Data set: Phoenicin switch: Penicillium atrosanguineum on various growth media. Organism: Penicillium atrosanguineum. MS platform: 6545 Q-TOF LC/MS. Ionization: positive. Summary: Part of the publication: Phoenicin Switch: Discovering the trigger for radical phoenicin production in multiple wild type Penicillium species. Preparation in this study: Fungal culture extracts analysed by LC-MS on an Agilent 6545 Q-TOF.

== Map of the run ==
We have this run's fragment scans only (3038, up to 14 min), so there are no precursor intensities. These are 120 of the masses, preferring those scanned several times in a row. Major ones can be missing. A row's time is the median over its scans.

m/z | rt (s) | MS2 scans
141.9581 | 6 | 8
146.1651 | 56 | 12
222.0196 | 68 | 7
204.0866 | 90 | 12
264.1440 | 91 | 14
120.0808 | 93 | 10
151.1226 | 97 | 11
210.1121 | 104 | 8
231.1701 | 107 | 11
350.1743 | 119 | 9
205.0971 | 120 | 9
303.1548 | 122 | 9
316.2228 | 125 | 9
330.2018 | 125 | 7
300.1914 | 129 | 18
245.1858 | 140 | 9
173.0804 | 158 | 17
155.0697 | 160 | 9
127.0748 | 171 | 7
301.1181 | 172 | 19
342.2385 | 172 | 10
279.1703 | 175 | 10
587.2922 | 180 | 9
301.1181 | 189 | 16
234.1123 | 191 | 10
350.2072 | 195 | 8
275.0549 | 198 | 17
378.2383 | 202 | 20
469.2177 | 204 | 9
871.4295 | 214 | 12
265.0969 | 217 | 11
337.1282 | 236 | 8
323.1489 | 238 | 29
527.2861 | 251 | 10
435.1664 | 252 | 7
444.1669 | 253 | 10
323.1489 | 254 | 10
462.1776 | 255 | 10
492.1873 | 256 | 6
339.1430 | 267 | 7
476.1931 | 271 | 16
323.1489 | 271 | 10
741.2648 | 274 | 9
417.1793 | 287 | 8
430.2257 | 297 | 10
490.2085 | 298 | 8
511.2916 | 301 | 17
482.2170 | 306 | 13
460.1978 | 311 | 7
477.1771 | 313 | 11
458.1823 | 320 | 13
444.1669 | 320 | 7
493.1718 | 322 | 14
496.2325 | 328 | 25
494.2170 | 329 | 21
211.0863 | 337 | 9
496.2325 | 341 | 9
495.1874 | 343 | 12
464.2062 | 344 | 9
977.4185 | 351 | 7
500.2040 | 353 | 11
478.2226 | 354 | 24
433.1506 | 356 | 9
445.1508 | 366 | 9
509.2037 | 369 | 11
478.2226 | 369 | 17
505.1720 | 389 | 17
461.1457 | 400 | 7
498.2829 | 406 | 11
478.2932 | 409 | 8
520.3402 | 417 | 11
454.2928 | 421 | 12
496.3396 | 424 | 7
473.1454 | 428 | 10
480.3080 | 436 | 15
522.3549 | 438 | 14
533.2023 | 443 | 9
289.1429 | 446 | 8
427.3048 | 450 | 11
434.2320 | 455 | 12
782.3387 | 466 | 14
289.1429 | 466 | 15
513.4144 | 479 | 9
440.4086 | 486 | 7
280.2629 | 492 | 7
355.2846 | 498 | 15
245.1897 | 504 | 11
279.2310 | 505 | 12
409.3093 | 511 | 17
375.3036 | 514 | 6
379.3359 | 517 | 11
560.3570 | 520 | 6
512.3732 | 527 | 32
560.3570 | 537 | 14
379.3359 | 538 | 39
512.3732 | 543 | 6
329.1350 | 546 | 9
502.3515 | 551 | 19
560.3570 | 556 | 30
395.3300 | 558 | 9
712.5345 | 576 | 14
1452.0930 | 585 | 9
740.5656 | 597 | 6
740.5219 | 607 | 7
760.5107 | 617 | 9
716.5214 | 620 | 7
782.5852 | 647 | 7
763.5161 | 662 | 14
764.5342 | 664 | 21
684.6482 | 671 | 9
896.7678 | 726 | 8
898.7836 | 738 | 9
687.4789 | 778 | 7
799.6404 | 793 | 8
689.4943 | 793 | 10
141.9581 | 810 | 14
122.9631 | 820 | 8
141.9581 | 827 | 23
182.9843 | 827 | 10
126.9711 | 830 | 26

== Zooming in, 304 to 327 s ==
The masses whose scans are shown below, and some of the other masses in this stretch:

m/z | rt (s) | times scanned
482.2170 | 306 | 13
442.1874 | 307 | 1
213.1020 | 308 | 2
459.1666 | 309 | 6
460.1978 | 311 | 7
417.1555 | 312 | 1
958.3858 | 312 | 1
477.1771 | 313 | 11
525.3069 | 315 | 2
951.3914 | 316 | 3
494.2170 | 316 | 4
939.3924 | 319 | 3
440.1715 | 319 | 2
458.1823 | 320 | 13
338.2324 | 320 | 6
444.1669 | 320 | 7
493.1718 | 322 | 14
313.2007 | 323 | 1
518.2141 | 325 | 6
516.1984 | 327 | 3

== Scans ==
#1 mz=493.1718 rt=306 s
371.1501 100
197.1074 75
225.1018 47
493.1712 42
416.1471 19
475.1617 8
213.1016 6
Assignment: Ion C25H25N4O7+, likely [M+H]+ of C25H24N4O7; structure open. Likely class: Carboxylic acids and derivatives.
Candidates for C25H24N4O7 [M+H]+, with the chance of each: CC(=O)OC1(CC(C(=O)O)n2cnc3ccccc3c2=O)c2ccccc2N2C(=O)C(C)(C)N(O)C21 (in silico) (0.15); CC(=O)ON1C2N(C(=O)C1(C)C)c1ccccc1C2(O)CC(C(=O)O)n1cnc2ccccc2c1=O (in silico) (0.06); none of these (0.79)
Assigned peaks: 197.1074 = C13H13N2+; 213.1016 = C13H13N2O+; 225.1018 = C14H13N2O+; 371.1501 = C22H19N4O2+ (C3H6O5 lost); 416.1471 = C23H20N4O4+•; 475.1617 = C25H23N4O6+ (H2O lost); 493.1712 = C25H25N4O7+ (precursor)

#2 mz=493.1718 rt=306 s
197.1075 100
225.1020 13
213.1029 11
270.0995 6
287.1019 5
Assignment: Ion C25H25N4O7+, likely [M+H]+ of C25H24N4O7; structure open. Likely class: Carboxylic acids and derivatives.
Candidates for C25H24N4O7 [M+H]+, with the chance of each: CC(=O)OC1(CC(C(=O)O)n2cnc3ccccc3c2=O)c2ccccc2N2C(=O)C(C)(C)N(O)C21 (in silico) (0.13); CC(=O)ON1C2N(C(=O)C1(C)C)c1ccccc1C2(O)CC(C(=O)O)n1cnc2ccccc2c1=O (in silico) (0.05); none of these (0.82)
Assigned peaks: 197.1075 = C13H13N2+; 213.1029 = C13H13N2O+; 225.1020 = C14H13N2O+; 287.1019 = C15H15N2O4+

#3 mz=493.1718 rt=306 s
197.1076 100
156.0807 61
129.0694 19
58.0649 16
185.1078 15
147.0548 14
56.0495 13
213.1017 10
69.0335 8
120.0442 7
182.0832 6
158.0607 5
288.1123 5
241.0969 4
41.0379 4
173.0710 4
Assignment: Ion C25H25N4O7+, likely [M+H]+ of C25H24N4O7; structure open.
Assigned peaks: 41.0379 = C3H5+; 56.0495 = C3H6N+; 58.0649 = C3H8N+; 69.0335 = C4H5O+; 120.0442 = C7H6NO+; 129.0694 = C10H9+; 147.0548 = C8H7N2O+; 156.0807 = C11H10N+; 158.0607 = C10H8NO+; 173.0710 = C10H9N2O+; 185.1078 = C12H13N2+; 197.1076 = C13H13N2+; 213.1017 = C13H13N2O+; 241.0969 = C14H13N2O2+; 288.1123 = C18H14N3O+

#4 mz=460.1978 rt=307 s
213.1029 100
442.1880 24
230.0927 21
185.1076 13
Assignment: Ion C25H26N5O4+, likely [M+H]+ of C25H25N5O4; structure open.
Candidates for C25H25N5O4 [M+H]+, with the chance of each: CC1NC(=O)C(CC2(O)c3ccccc3N3C(=O)C(C)(C)NC32)n2c1nc1ccccc1c2=O (0.38); CCC1NC2N(C1=O)c1ccccc1C2(O)CC1C(=O)NC(C)c2nc3ccccc3c(=O)n21 (in silico) (0.13); none of these (0.49)
Assigned peaks: 185.1076 = C12H13N2+; 213.1029 = C13H13N2O+; 230.0927 = C12H12N3O2+; 442.1880 = C25H24N5O3+ (H2O lost)

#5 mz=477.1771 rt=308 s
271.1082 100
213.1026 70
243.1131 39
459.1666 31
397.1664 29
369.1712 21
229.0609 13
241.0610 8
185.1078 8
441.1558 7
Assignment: Ion C25H25N4O6+, likely [M+H]+ of C25H24N4O6; structure open. Likely class: Carboxylic acids and derivatives.
Candidates for C25H24N4O6 [M+H]+, with the chance of each: CC(=O)c1nc2ccccc2c(=O)n1C(CC1(O)c2ccccc2N2C(=O)C(C)(C)NC21)C(=O)O (0.23); none of these (0.77)
Assigned peaks: 185.1078 = C12H13N2+; 213.1026 = C13H13N2O+; 229.0609 = C12H9N2O3+; 241.0610 = C13H9N2O3+; 243.1131 = C14H15N2O2+; 271.1082 = C15H15N2O3+; 369.1712 = C23H21N4O+ (C2H4O5 lost); 397.1664 = C24H21N4O2+ (CH4O4 lost); 441.1558 = C25H21N4O4+ (2 H2O lost); 459.1666 = C25H23N4O5+ (H2O lost)

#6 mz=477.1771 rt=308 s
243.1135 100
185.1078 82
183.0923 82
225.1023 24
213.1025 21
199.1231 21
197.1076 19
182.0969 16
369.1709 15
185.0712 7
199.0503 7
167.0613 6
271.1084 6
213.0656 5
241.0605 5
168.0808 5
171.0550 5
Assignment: Ion C25H25N4O6+, likely [M+H]+ of C25H24N4O6; structure open.
Candidates for C25H24N4O6 [M+H]+, with the chance of each: CC(=O)c1nc2ccccc2c(=O)n1C(CC1(O)c2ccccc2N2C(=O)C(C)(C)NC21)C(=O)O (0.17); none of these (0.83)
Assigned peaks: 168.0808 = C12H10N+; 171.0550 = C10H7N2O+; 182.0969 = C13H12N+; 183.0923 = C12H11N2+; 185.0712 = C11H9N2O+; 185.1078 = C12H13N2+; 197.1076 = C13H13N2+; 199.0503 = C11H7N2O2+; 199.1231 = C13H15N2+; 213.0656 = C12H9N2O2+; 213.1025 = C13H13N2O+; 225.1023 = C14H13N2O+; 241.0605 = C13H9N2O3+; 243.1135 = C14H15N2O2+; 271.1084 = C15H15N2O3+; 369.1709 = C23H21N4O+ (C2H4O5 lost)

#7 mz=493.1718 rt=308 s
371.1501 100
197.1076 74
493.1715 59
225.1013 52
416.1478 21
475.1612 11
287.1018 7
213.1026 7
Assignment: Ion C25H25N4O7+, likely [M+H]+ of C25H24N4O7; structure open. Likely class: Carboxylic acids and derivatives.
Candidates for C25H24N4O7 [M+H]+, with the chance of each: CC(=O)OC1(CC(C(=O)O)n2cnc3ccccc3c2=O)c2ccccc2N2C(=O)C(C)(C)N(O)C21 (in silico) (0.15); CC(=O)ON1C2N(C(=O)C1(C)C)c1ccccc1C2(O)CC(C(=O)O)n1cnc2ccccc2c1=O (in silico) (0.06); none of these (0.79)
Assigned peaks: 197.1076 = C13H13N2+; 213.1026 = C13H13N2O+; 225.1013 = C14H13N2O+; 287.1018 = C15H15N2O4+; 371.1501 = C22H19N4O2+ (C3H6O5 lost); 475.1612 = C25H23N4O6+ (H2O lost); 493.1715 = C25H25N4O7+ (precursor)

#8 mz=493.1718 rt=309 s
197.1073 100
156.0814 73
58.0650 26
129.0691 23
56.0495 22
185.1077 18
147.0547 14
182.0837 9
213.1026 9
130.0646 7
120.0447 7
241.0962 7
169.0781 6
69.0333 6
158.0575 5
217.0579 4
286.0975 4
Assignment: Ion C25H25N4O7+, likely [M+H]+ of C25H24N4O7; structure open.
Assigned peaks: 56.0495 = C3H6N+; 58.0650 = C3H8N+; 69.0333 = C4H5O+; 120.0447 = C7H6NO+; 129.0691 = C10H9+; 130.0646 = C9H8N+; 147.0547 = C8H7N2O+; 156.0814 = C11H10N+; 185.1077 = C12H13N2+; 197.1073 = C13H13N2+; 213.1026 = C13H13N2O+; 241.0962 = C14H13N2O2+; 286.0975 = C18H12N3O+

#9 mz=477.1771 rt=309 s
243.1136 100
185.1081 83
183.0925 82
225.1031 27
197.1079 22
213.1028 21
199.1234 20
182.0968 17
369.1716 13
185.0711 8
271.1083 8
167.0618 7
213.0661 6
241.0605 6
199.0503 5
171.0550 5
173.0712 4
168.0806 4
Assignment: Ion C25H25N4O6+, likely [M+H]+ of C25H24N4O6; structure open.
Candidates for C25H24N4O6 [M+H]+, with the chance of each: CC(=O)c1nc2ccccc2c(=O)n1C(CC1(O)c2ccccc2N2C(=O)C(C)(C)NC21)C(=O)O (0.17); none of these (0.83)
Assigned peaks: 168.0806 = C12H10N+; 171.0550 = C10H7N2O+; 173.0712 = C10H9N2O+; 182.0968 = C13H12N+; 183.0925 = C12H11N2+; 185.0711 = C11H9N2O+; 185.1081 = C12H13N2+; 197.1079 = C13H13N2+; 199.0503 = C11H7N2O2+; 199.1234 = C13H15N2+; 213.0661 = C12H9N2O2+; 213.1028 = C13H13N2O+; 225.1031 = C14H13N2O+; 241.0605 = C13H9N2O3+; 243.1136 = C14H15N2O2+; 271.1083 = C15H15N2O3+; 369.1716 = C23H21N4O+ (C2H4O5 lost)

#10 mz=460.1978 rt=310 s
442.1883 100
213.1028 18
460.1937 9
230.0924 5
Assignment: Ion C25H26N5O4+, likely [M+H]+ of C25H25N5O4; structure open. Likely class: Diazanaphthalenes.
Candidates for C25H25N5O4 [M+H]+, with the chance of each: CC1NC(=O)C(CC2(O)c3ccccc3N3C(=O)C(C)(C)NC32)n2c1nc1ccccc1c2=O (0.23); CCC1NC2N(C1=O)c1ccccc1C2(O)CC1C(=O)NC(C)c2nc3ccccc3c(=O)n21 (in silico) (0.09); none of these (0.68)
Assigned peaks: 213.1028 = C13H13N2O+; 230.0924 = C12H12N3O2+; 442.1883 = C25H24N5O3+ (H2O lost); 460.1937 = C25H26N5O4+ (precursor)

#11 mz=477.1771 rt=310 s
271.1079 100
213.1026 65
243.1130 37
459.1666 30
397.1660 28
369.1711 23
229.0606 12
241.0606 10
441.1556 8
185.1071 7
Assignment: Ion C25H25N4O6+, likely [M+H]+ of C25H24N4O6; structure open.
Candidates for C25H24N4O6 [M+H]+, with the chance of each: CC(=O)c1nc2ccccc2c(=O)n1C(CC1(O)c2ccccc2N2C(=O)C(C)(C)NC21)C(=O)O (0.23); none of these (0.77)
Assigned peaks: 185.1071 = C12H13N2+; 213.1026 = C13H13N2O+; 229.0606 = C12H9N2O3+; 241.0606 = C13H9N2O3+; 243.1130 = C14H15N2O2+; 271.1079 = C15H15N2O3+; 369.1711 = C23H21N4O+ (C2H4O5 lost); 397.1660 = C24H21N4O2+ (CH4O4 lost); 441.1556 = C25H21N4O4+ (2 H2O lost); 459.1666 = C25H23N4O5+ (H2O lost)

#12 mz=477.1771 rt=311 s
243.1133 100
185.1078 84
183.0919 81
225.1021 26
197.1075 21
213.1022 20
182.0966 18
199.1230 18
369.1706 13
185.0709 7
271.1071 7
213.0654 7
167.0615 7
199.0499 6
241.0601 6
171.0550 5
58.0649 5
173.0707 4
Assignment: Ion C25H25N4O6+, likely [M+H]+ of C25H24N4O6; structure open.
Candidates for C25H24N4O6 [M+H]+, with the chance of each: CC(=O)c1nc2ccccc2c(=O)n1C(CC1(O)c2ccccc2N2C(=O)C(C)(C)NC21)C(=O)O (0.17); none of these (0.83)
Assigned peaks: 58.0649 = C3H8N+; 171.0550 = C10H7N2O+; 173.0707 = C10H9N2O+; 182.0966 = C13H12N+; 183.0919 = C12H11N2+; 185.0709 = C11H9N2O+; 185.1078 = C12H13N2+; 197.1075 = C13H13N2+; 199.0499 = C11H7N2O2+; 199.1230 = C13H15N2+; 213.0654 = C12H9N2O2+; 213.1022 = C13H13N2O+; 225.1021 = C14H13N2O+; 241.0601 = C13H9N2O3+; 243.1133 = C14H15N2O2+; 271.1071 = C15H15N2O3+

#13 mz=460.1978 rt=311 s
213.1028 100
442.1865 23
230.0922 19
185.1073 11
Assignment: Ion C25H26N5O4+, likely [M+H]+ of C25H25N5O4; structure open. Likely class: Diazanaphthalenes.
Candidates for C25H25N5O4 [M+H]+, with the chance of each: CC1NC(=O)C(CC2(O)c3ccccc3N3C(=O)C(C)(C)NC32)n2c1nc1ccccc1c2=O (0.38); CCC1NC2N(C1=O)c1ccccc1C2(O)CC1C(=O)NC(C)c2nc3ccccc3c(=O)n21 (in silico) (0.13); none of these (0.49)
Assigned peaks: 185.1073 = C12H13N2+; 213.1028 = C13H13N2O+; 230.0922 = C12H12N3O2+; 442.1865 = C25H24N5O3+ (H2O lost)

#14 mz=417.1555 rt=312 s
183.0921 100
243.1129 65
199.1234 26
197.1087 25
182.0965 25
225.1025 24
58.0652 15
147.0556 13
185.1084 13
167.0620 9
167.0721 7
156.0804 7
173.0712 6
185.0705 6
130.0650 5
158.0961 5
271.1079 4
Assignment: Ion formula C23H21N4O4+; adduct and structure open.
Assigned peaks: 58.0652 = C3H8N+; 130.0650 = C9H8N+; 147.0556 = C8H7N2O+; 156.0804 = C11H10N+; 158.0961 = C11H12N+; 173.0712 = C10H9N2O+; 182.0965 = C13H12N+; 183.0921 = C12H11N2+; 185.0705 = C11H9N2O+; 199.1234 = C13H15N2+; 225.1025 = C14H13N2O+ (C9H8N2O3 lost); 243.1129 = C14H15N2O2+ (C9H6N2O2 lost); 271.1079 = C15H15N2O3+ (C8H6N2O lost)

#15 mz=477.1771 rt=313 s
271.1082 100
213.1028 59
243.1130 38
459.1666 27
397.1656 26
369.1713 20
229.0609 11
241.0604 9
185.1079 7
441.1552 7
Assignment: Ion C25H25N4O6+, likely [M+H]+ of C25H24N4O6; structure open. Likely class: Carboxylic acids and derivatives.
Candidates for C25H24N4O6 [M+H]+, with the chance of each: CC(=O)c1nc2ccccc2c(=O)n1C(CC1(O)c2ccccc2N2C(=O)C(C)(C)NC21)C(=O)O (0.23); none of these (0.77)
Assigned peaks: 185.1079 = C12H13N2+; 213.1028 = C13H13N2O+; 229.0609 = C12H9N2O3+; 241.0604 = C13H9N2O3+; 243.1130 = C14H15N2O2+; 271.1082 = C15H15N2O3+; 369.1713 = C23H21N4O+ (C2H4O5 lost); 441.1552 = C25H21N4O4+ (2 H2O lost); 459.1666 = C25H23N4O5+ (H2O lost)

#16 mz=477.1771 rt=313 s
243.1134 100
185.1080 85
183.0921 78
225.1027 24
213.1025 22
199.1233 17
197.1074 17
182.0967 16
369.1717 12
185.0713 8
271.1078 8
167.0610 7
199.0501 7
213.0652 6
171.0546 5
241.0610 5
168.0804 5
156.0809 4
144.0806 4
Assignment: Ion C25H25N4O6+, likely [M+H]+ of C25H24N4O6; structure open.
Candidates for C25H24N4O6 [M+H]+, with the chance of each: CC(=O)c1nc2ccccc2c(=O)n1C(CC1(O)c2ccccc2N2C(=O)C(C)(C)NC21)C(=O)O (0.17); none of these (0.83)
Assigned peaks: 144.0806 = C10H10N+; 156.0809 = C11H10N+; 167.0610 = C11H7N2+; 168.0804 = C12H10N+; 171.0546 = C10H7N2O+; 182.0967 = C13H12N+; 183.0921 = C12H11N2+; 185.0713 = C11H9N2O+; 185.1080 = C12H13N2+; 197.1074 = C13H13N2+; 199.0501 = C11H7N2O2+; 199.1233 = C13H15N2+; 213.0652 = C12H9N2O2+; 213.1025 = C13H13N2O+; 225.1027 = C14H13N2O+; 241.0610 = C13H9N2O3+; 243.1134 = C14H15N2O2+; 271.1078 = C15H15N2O3+; 369.1717 = C23H21N4O+ (C2H4O5 lost)

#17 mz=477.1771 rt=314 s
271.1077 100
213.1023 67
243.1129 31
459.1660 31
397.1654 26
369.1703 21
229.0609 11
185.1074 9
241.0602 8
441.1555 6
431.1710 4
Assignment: Ion C25H25N4O6+, likely [M+H]+ of C25H24N4O6; structure open. Likely class: Carboxylic acids and derivatives.
Candidates for C25H24N4O6 [M+H]+, with the chance of each: CC(=O)c1nc2ccccc2c(=O)n1C(CC1(O)c2ccccc2N2C(=O)C(C)(C)NC21)C(=O)O (0.23); none of these (0.77)
Assigned peaks: 185.1074 = C12H13N2+; 213.1023 = C13H13N2O+; 229.0609 = C12H9N2O3+; 241.0602 = C13H9N2O3+; 243.1129 = C14H15N2O2+; 271.1077 = C15H15N2O3+; 431.1710 = C24H23N4O4+ (CH2O2 lost); 441.1555 = C25H21N4O4+ (2 H2O lost); 459.1660 = C25H23N4O5+ (H2O lost)

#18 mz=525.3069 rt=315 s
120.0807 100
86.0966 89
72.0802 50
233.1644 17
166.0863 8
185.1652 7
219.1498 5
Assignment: Ion formula C29H41N4O5+; adduct and structure open.
Assigned peaks: 72.0802 = C4H10N+; 86.0966 = C5H12N+; 120.0807 = C8H10N+; 166.0863 = C9H12NO2+; 185.1652 = C10H21N2O+; 219.1498 = C13H19N2O+; 233.1644 = C14H21N2O+

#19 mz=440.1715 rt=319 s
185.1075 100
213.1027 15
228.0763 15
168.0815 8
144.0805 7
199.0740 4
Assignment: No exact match. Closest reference: BRD-K35234321-001-01-9, CC1C(=O)N2c3ccccc3C3(O)CC4C(=O)NC(C)(c5nc6ccccc6c(=O)n54)N1C23 ([M+H-H2O]+ 426.1561), shifted by +14.0157 (+CH2). 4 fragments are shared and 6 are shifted. Ion formula C25H22N5O3+. Probably one more CH2 (methylated form or homolog); the site is not known. Treat the relationship as a lead only.
Assigned peaks: 144.0805 = C10H10N+; 168.0815 = C12H10N+; 185.1075 = C12H13N2+; 213.1027 = C13H13N2O+; 228.0763 = C12H10N3O2+

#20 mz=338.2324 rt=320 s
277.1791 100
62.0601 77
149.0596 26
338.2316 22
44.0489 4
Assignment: Ion C19H32NO4+, likely [M+H]+ of C19H31NO4; structure open.
Assigned peaks: 44.0489 = C2H6N+; 62.0601 = C2H8NO+; 149.0596 = C9H9O2+ (C10H23NO2 lost); 277.1791 = C17H25O3+ (C2H7NO lost); 338.2316 = C19H32NO4+ (precursor)

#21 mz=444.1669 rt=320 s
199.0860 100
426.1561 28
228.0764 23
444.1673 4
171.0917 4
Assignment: Ion formula C24H22N5O4+; adduct and structure open. Likely class: Diazanaphthalenes.
Assigned peaks: 171.0917 = C11H11N2+; 199.0860 = C12H11N2O+; 228.0764 = C12H10N3O2+; 426.1561 = C24H20N5O3+ (H2O lost); 444.1673 = C24H22N5O4+ (precursor)

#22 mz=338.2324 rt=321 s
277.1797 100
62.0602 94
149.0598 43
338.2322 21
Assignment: Ion C19H32NO4+, likely [M+H]+ of C19H31NO4; structure open.
Assigned peaks: 62.0602 = C2H8NO+; 149.0598 = C9H9O2+ (C10H23NO2 lost); 277.1797 = C17H25O3+ (C2H7NO lost); 338.2322 = C19H32NO4+ (precursor)

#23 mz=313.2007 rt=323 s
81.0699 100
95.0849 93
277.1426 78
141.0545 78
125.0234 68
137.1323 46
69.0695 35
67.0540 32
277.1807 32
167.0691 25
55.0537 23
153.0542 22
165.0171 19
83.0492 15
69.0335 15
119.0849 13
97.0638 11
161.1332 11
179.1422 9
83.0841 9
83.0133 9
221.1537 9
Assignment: Ion C17H29O5+, likely [M+H]+ of C17H28O5; structure open.
Assigned peaks: 55.0537 = C4H7+; 67.0540 = C5H7+; 69.0335 = C4H5O+; 69.0695 = C5H9+; 81.0699 = C6H9+; 83.0133 = C4H3O2+; 83.0492 = C5H7O+; 95.0849 = C7H11+; 97.0638 = C6H9O+; 119.0849 = C9H11+ (C8H18O5 lost); 125.0234 = C6H5O3+ (C11H24O2 lost); 137.1323 = C10H17+ (C7H12O5 lost); 141.0545 = C7H9O3+ (C10H20O2 lost); 153.0542 = C8H9O3+ (C9H20O2 lost); 161.1332 = C12H17+ (C5H12O5 lost); 179.1422 = C12H19O+ (C5H10O4 lost); 221.1537 = C14H21O2+ (C3H8O3 lost)

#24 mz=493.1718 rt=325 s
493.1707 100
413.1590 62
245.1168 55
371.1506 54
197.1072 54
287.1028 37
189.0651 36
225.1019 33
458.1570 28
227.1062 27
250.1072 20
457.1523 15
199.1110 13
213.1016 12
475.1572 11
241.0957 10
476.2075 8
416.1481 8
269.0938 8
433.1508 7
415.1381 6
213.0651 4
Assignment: Ion C25H25N4O7+, likely [M+H]+ of C25H24N4O7; structure open.
Assigned peaks: 189.0651 = C10H9N2O2+; 197.1072 = C13H13N2+; 213.0651 = C12H9N2O2+; 213.1016 = C13H13N2O+; 225.1019 = C14H13N2O+; 227.1062 = C15H15O2+; 245.1168 = C15H17O3+; 250.1072 = C13H16NO4+; 269.0938 = C18H11N3+•; 287.1028 = C15H15N2O4+; 371.1506 = C22H19N4O2+ (C3H6O5 lost); 433.1508 = C23H21N4O5+ (C2H4O2 lost); 458.1570 = C25H22N4O5+•; 493.1707 = C25H25N4O7+ (precursor)

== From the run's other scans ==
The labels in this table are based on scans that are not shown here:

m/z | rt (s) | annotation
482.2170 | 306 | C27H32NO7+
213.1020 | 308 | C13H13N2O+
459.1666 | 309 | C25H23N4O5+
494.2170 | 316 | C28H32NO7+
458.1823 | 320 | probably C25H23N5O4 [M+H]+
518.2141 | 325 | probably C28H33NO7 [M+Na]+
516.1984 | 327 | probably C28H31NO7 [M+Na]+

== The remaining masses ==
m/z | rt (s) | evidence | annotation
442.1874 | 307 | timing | probably [M+H-H2O]+ of the molecule that gives 460.1978 (C25H25N5O4)
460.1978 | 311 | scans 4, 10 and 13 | probably C25H25N5O4 [M+H]+
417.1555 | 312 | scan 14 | C23H21N4O4+
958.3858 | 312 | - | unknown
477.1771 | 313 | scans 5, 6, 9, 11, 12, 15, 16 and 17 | probably C25H24N4O6 [M+H]+
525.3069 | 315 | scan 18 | C29H41N4O5+
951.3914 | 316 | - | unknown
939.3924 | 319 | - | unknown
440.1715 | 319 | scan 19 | C25H22N5O3+
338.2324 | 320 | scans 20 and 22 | probably C19H31NO4 [M+H]+
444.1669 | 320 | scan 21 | C24H22N5O4+
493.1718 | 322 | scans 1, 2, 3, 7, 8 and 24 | probably C25H24N4O7 [M+H]+
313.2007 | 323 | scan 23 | probably C17H28O5 [M+H]+

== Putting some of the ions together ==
- At 311 s, 2 masses probably come from one molecule, C25H25N5O4: 460.1978 [M+H]+ and 442.1874 [M+H-H2O]+.